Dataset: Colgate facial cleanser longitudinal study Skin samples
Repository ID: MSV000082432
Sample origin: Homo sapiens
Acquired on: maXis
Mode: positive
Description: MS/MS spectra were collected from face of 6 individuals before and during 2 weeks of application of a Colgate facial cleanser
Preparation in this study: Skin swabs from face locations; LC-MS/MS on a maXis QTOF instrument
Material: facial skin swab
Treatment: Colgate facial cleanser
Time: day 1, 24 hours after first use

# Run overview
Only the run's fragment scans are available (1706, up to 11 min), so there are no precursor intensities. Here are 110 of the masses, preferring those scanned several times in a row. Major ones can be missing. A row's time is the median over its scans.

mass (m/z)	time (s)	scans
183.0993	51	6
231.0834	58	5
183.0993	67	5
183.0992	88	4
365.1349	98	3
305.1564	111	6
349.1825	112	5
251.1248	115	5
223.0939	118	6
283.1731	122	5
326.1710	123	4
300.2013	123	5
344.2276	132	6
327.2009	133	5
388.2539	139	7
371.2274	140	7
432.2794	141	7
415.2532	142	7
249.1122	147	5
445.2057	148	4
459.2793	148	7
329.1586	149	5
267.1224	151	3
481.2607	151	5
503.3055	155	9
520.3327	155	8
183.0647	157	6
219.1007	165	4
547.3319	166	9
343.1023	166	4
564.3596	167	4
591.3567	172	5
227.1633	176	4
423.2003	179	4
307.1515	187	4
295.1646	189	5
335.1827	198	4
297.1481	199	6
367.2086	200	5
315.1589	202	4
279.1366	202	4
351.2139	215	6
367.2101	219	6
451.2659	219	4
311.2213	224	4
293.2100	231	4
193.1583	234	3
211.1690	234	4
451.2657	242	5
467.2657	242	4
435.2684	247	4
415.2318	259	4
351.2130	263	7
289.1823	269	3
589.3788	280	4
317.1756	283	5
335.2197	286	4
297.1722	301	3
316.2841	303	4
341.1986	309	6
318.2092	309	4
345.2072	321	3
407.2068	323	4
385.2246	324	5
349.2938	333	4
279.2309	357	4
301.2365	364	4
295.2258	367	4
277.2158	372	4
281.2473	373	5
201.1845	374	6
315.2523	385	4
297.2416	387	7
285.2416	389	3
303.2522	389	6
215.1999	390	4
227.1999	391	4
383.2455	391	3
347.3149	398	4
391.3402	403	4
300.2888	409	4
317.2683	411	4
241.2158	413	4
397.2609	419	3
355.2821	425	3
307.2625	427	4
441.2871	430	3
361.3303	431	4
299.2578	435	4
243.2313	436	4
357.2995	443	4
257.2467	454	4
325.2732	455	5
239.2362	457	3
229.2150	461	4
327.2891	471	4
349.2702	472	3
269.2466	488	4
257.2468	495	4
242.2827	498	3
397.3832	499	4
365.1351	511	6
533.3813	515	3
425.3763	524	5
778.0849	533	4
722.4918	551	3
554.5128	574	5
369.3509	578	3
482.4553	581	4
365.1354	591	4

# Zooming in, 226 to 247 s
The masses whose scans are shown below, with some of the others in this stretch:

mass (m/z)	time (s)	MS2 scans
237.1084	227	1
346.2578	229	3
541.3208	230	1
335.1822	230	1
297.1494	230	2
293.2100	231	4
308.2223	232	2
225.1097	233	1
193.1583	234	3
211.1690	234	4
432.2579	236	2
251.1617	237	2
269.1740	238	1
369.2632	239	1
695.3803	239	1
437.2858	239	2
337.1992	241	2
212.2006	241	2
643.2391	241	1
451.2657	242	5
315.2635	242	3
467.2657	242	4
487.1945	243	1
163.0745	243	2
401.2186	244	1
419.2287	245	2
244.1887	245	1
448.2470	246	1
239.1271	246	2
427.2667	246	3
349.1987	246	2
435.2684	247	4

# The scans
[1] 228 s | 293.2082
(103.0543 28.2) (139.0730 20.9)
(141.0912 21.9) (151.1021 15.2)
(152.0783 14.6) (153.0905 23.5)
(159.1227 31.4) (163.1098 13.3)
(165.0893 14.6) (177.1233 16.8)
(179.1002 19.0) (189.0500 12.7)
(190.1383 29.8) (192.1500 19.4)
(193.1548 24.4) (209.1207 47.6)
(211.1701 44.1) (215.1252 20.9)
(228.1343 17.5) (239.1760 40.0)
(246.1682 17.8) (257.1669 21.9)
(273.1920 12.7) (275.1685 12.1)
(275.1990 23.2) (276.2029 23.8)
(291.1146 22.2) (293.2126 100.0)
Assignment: Ion formula probably C18H29O3+. This scan alone may not settle the call. Some main peaks are unassigned, so the spectrum may be mixed.

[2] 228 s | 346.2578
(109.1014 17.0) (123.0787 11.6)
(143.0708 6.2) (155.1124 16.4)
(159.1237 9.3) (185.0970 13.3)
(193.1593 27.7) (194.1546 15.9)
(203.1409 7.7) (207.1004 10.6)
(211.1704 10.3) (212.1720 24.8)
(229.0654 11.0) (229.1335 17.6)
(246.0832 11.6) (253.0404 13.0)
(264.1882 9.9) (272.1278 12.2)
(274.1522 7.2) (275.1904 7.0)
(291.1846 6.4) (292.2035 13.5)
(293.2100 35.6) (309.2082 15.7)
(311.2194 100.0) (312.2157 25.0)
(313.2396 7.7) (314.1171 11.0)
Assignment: Ion formula probably C18H36NO5+. Estimated probability 0.60.
Peak formulas, by exact mass: 109.1014 = C8H13+; 143.0708 = C7H11O3+; 185.0970 = C13H13O+; 211.1704 = C13H23O2+; 293.2100 = C18H29O3+ loss of 2 H2O + NH3; 311.2194 = C18H31O4+ loss of H2O + NH3; 312.2157 = C17H30NO4+

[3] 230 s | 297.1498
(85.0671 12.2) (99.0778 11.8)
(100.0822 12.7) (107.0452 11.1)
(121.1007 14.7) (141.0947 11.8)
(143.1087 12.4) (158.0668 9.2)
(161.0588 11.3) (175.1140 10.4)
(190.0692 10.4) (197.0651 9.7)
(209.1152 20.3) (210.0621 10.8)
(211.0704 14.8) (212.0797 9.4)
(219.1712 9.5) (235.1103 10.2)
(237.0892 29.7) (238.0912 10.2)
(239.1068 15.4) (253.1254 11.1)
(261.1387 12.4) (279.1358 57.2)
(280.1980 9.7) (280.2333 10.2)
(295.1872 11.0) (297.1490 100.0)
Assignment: Ion formula probably C19H21O3+. This scan alone may not settle the call.

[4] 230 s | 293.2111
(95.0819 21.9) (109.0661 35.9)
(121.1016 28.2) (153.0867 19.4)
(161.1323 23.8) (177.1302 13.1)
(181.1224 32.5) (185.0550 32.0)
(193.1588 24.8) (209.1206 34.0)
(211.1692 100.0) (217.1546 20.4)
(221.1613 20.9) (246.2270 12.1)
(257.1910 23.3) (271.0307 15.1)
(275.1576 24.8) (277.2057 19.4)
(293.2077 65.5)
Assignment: Ion formula probably C18H29O3+.

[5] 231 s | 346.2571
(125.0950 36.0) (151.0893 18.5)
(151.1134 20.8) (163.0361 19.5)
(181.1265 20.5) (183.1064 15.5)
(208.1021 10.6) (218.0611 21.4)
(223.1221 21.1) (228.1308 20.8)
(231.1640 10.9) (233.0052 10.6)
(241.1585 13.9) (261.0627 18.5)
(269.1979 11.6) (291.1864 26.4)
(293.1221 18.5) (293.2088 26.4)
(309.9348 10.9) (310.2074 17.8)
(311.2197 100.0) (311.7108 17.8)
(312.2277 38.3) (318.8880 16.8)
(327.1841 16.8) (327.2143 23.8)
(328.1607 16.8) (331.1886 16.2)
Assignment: Ion formula probably C18H36NO5+. Some main peaks are unassigned, so the spectrum may be mixed.

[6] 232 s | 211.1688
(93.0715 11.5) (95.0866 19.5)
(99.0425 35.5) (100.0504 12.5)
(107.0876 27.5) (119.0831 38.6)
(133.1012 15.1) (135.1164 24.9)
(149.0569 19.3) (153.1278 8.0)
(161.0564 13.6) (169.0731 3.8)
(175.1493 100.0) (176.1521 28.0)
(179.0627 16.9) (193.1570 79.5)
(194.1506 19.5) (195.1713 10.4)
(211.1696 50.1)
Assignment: Likely formula C13H22O2 ([M+H]+, ion C13H23O2+). This scan alone may not settle the call. Estimated probability 0.89.
Peak formulas, by exact mass: 95.0866 = C7H11+; 133.1012 = C10H13+; 135.1164 = C10H15+ loss of C3H8O2; 153.1278 = C10H17O+ loss of C3H6O; 175.1493 = C13H19+ loss of 2 H2O; 193.1570 = C13H21O+ loss of H2O; 211.1696 = C13H23O2+ precursor

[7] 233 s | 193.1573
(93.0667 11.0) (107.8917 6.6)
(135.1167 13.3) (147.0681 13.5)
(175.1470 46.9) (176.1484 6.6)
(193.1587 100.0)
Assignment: Comes out with scan 6, and the two masses fit one molecule, C13H22O2, as [M+H]+ there and [M+H-H2O]+ here. The ion is then C13H21O+.
Peak formulas, by exact mass: 135.1167 = C10H15+ loss of C3H6O; 175.1470 = C13H19+ loss of H2O; 193.1587 = C13H21O+ precursor

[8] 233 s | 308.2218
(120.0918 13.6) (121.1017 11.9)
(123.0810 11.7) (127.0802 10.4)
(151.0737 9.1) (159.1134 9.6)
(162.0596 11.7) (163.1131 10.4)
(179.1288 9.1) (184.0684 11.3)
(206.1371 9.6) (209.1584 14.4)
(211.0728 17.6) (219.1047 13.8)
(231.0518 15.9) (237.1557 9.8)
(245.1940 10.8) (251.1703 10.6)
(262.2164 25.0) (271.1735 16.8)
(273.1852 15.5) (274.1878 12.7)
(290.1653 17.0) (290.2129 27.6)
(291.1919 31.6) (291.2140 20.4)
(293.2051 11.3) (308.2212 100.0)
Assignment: Composition C18H30NO3+; not identified further.

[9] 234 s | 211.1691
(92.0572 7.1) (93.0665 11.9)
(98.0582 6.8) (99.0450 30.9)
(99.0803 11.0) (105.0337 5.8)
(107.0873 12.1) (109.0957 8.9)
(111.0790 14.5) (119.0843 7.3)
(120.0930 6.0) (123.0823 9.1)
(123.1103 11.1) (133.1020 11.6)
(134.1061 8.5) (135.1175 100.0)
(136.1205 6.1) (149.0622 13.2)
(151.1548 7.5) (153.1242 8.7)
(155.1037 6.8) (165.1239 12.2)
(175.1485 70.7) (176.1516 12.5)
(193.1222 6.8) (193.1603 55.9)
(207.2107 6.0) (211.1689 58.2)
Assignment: Likely formula C13H22O2 ([M+H]+, ion C13H23O2+). This scan alone may not settle the call. Estimated probability 0.85.
Peak formulas, by exact mass: 99.0450 = C5H7O2+; 99.0803 = C6H11O+; 111.0790 = C7H11O+; 133.1020 = C10H13+; 135.1175 = C10H15+ loss of C3H8O2; 175.1485 = C13H19+ loss of 2 H2O; 211.1689 = C13H23O2+ precursor

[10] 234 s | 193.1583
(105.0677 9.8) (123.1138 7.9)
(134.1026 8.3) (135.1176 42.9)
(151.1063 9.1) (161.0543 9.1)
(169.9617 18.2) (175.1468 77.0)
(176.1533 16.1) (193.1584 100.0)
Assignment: Elutes with scan 6, and together they fit one molecule, C13H22O2, as [M+H]+ there and [M+H-H2O]+ here. That would make the ion C13H21O+.
Structure candidates for C13H20O [M+H]+, most likely first: 10% Ionone, CC(=O)C=CC1C(C)=CCCC1(C)C; 90% something else
Peak formulas, by exact mass: 135.1176 = C10H15+ loss of C3H6O; 175.1468 = C13H19+ loss of H2O; 193.1584 = C13H21O+ precursor

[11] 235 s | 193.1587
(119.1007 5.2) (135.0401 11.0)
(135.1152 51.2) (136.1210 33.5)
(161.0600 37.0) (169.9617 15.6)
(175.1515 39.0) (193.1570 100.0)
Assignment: Appears at about the same time as scan 6, and together they fit one molecule, C13H22O2, as [M+H]+ there and [M+H-H2O]+ here. The ion is then C13H21O+.

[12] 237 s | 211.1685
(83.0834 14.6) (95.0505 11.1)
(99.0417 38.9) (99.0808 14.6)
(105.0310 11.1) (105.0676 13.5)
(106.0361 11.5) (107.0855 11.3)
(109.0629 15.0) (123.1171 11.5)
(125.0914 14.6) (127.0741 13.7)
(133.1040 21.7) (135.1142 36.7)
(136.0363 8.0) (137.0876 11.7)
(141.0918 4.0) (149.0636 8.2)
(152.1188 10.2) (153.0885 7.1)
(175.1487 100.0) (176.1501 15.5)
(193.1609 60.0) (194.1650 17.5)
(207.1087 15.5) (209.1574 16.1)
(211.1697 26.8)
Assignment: Likely formula C13H22O2 ([M+H]+, ion C13H23O2+).

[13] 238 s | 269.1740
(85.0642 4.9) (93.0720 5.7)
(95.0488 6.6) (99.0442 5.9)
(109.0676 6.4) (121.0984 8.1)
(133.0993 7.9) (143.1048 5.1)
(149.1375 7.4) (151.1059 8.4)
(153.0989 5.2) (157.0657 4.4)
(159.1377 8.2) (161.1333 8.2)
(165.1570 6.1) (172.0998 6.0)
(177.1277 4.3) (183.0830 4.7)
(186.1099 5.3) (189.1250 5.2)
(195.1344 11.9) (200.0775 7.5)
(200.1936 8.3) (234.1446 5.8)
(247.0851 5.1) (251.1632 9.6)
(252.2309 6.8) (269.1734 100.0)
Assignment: Ion formula probably C15H25O4+.

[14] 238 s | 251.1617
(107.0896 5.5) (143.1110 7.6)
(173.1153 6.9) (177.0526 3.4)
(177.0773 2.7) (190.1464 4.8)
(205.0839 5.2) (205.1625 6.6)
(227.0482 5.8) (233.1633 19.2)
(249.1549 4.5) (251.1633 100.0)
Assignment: Ion formula probably C13H24NaO3+. This scan alone may not settle the call.

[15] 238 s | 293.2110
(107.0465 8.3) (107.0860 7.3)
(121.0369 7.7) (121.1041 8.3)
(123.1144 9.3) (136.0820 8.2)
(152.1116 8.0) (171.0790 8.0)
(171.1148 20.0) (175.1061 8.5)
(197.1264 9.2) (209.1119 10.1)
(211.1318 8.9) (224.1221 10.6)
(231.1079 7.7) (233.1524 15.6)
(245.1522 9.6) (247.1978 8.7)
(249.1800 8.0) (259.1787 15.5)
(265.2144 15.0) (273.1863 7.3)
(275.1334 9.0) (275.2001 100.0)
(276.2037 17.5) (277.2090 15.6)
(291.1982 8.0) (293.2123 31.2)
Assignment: Likely formula C18H28O3 ([M+H]+, ion C18H29O3+). Estimated probability 0.79.
Peak formulas, by exact mass: 107.0860 = C8H11+; 211.1318 = C12H19O3+ loss of C6H10; 233.1524 = C15H21O2+ loss of C3H8O; 245.1522 = C16H21O2+; 265.2144 = C17H29O2+ loss of CO; 275.2001 = C18H27O2+ loss of H2O; 293.2123 = C18H29O3+ precursor

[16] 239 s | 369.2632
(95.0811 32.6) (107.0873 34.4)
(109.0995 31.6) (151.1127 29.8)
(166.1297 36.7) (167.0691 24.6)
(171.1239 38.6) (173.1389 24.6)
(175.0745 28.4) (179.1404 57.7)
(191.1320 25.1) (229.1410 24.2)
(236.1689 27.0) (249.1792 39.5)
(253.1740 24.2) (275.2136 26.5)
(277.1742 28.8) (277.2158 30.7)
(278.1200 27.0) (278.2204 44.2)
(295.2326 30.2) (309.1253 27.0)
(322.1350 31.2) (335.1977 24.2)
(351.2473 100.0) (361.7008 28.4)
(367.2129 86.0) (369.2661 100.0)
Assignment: Ion formula probably C21H37O5+. Some main peaks are unassigned, so the spectrum may be mixed.

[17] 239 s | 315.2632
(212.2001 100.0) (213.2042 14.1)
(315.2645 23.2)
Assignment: Tentatively 2-[3-(decanoylamino)propyl-dimethylazaniumyl]acetate, CCCCCCCCCC(=O)NCCC[N+](C)(C)CC(=O)[O-] (C17H34N2O3, [M+H]+). Estimated probability 0.54.
Structure candidates for C17H34N2O3 [M+H]+, most likely first: 54% 2-[3-(decanoylamino)propyl-dimethylazaniumyl]acetate, CCCCCCCCCC(=O)NCCC[N+](C)(C)CC(=O)[O-]; 46% something else
Peak formulas, by exact mass: 212.2001 = C13H26NO+; 315.2645 = C17H35N2O3+ precursor

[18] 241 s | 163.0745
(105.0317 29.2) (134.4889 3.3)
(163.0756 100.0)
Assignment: Ion formula probably C10H11O2+. This scan alone may not settle the call.

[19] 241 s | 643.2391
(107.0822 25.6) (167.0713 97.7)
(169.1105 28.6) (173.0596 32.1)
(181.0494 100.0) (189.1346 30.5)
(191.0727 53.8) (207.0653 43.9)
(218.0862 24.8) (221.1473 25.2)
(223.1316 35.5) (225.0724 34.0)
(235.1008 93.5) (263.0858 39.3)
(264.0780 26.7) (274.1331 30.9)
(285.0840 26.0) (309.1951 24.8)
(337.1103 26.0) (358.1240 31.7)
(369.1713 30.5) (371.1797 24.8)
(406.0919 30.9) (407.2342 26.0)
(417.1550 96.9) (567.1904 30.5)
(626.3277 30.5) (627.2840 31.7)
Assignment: Likely formula C33H38O13 ([M+H]+, ion C33H39O13+). This scan alone may not settle the call. Estimated probability 0.70.
Peak formulas, by exact mass: 167.0713 = C9H11O3+; 173.0596 = C11H9O2+; 181.0494 = C9H9O4+; 207.0653 = C11H11O4+; 223.1316 = C13H19O3+; 263.0858 = C21H11+; 337.1103 = C13H21O10+; 369.1713 = C22H25O5+; 407.2342 = C30H31O+; 417.1550 = C22H25O8+

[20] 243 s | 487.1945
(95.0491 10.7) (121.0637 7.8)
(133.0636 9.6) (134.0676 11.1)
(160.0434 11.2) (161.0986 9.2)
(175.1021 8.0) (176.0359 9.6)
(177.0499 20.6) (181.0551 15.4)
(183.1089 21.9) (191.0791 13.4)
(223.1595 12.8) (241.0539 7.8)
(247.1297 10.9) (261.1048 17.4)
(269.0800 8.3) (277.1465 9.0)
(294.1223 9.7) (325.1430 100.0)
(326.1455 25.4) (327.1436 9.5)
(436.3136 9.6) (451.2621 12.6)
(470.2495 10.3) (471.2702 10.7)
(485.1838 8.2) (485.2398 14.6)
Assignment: Losses from the precursor: C6H10O5 to 325.1430.

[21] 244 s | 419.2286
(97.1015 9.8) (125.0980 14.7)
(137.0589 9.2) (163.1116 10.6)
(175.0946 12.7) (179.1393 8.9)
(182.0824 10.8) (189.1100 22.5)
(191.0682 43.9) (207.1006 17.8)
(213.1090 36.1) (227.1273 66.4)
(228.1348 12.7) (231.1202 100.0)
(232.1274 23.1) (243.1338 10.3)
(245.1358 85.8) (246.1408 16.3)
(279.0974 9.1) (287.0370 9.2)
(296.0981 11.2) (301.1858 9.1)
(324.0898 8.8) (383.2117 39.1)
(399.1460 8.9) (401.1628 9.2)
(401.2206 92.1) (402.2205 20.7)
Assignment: Composition C20H35O9+; not identified further. This scan alone may not settle the call. Some main peaks are unassigned, so the spectrum may be mixed.

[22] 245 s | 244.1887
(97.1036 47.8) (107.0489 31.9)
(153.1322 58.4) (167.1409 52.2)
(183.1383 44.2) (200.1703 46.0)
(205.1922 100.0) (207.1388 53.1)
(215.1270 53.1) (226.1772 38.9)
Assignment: Ion formula probably C13H26NO3+. This scan alone may not settle the call. Some main peaks are unassigned, so the spectrum may be mixed.

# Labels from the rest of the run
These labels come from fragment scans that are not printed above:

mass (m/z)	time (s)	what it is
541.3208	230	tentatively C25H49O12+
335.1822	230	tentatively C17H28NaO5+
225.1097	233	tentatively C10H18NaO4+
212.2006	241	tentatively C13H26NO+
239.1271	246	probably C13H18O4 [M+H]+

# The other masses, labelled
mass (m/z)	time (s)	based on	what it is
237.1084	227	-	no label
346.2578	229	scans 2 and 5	tentatively C18H36NO5+
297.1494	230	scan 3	tentatively C19H21O3+
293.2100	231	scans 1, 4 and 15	probably C18H28O3 [M+H]+
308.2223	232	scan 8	probably C18H30NO3+
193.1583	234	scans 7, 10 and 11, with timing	probably [M+H-H2O]+ of the molecule that gives 211.1690 (C13H22O2)
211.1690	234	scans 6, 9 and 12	probably C13H22O2 [M+H]+
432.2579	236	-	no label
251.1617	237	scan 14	tentatively C13H24NaO3+
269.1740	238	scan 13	tentatively C15H25O4+
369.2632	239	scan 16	tentatively C21H37O5+ (the spectrum may be mixed)
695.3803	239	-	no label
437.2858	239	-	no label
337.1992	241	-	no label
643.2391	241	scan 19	probably C33H38O13 [M+H]+
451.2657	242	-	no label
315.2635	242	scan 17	tentatively 2-[3-(decanoylamino)propyl-dimethylazaniumyl]acetate, C17H34N2O3 [M+H]+, usually a lab contaminant
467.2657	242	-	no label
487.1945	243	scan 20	no label
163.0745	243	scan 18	tentatively C10H11O2+
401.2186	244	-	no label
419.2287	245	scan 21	probably C20H35O9+ (the spectrum may be mixed)
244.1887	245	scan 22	tentatively C13H26NO3+ (the spectrum may be mixed)
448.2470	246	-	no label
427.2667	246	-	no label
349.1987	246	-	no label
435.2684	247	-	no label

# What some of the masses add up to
- At 234 s, 2 masses probably come from one molecule, C13H22O2: 211.1690 [M+H]+ and 193.1583 [M+H-H2O]+.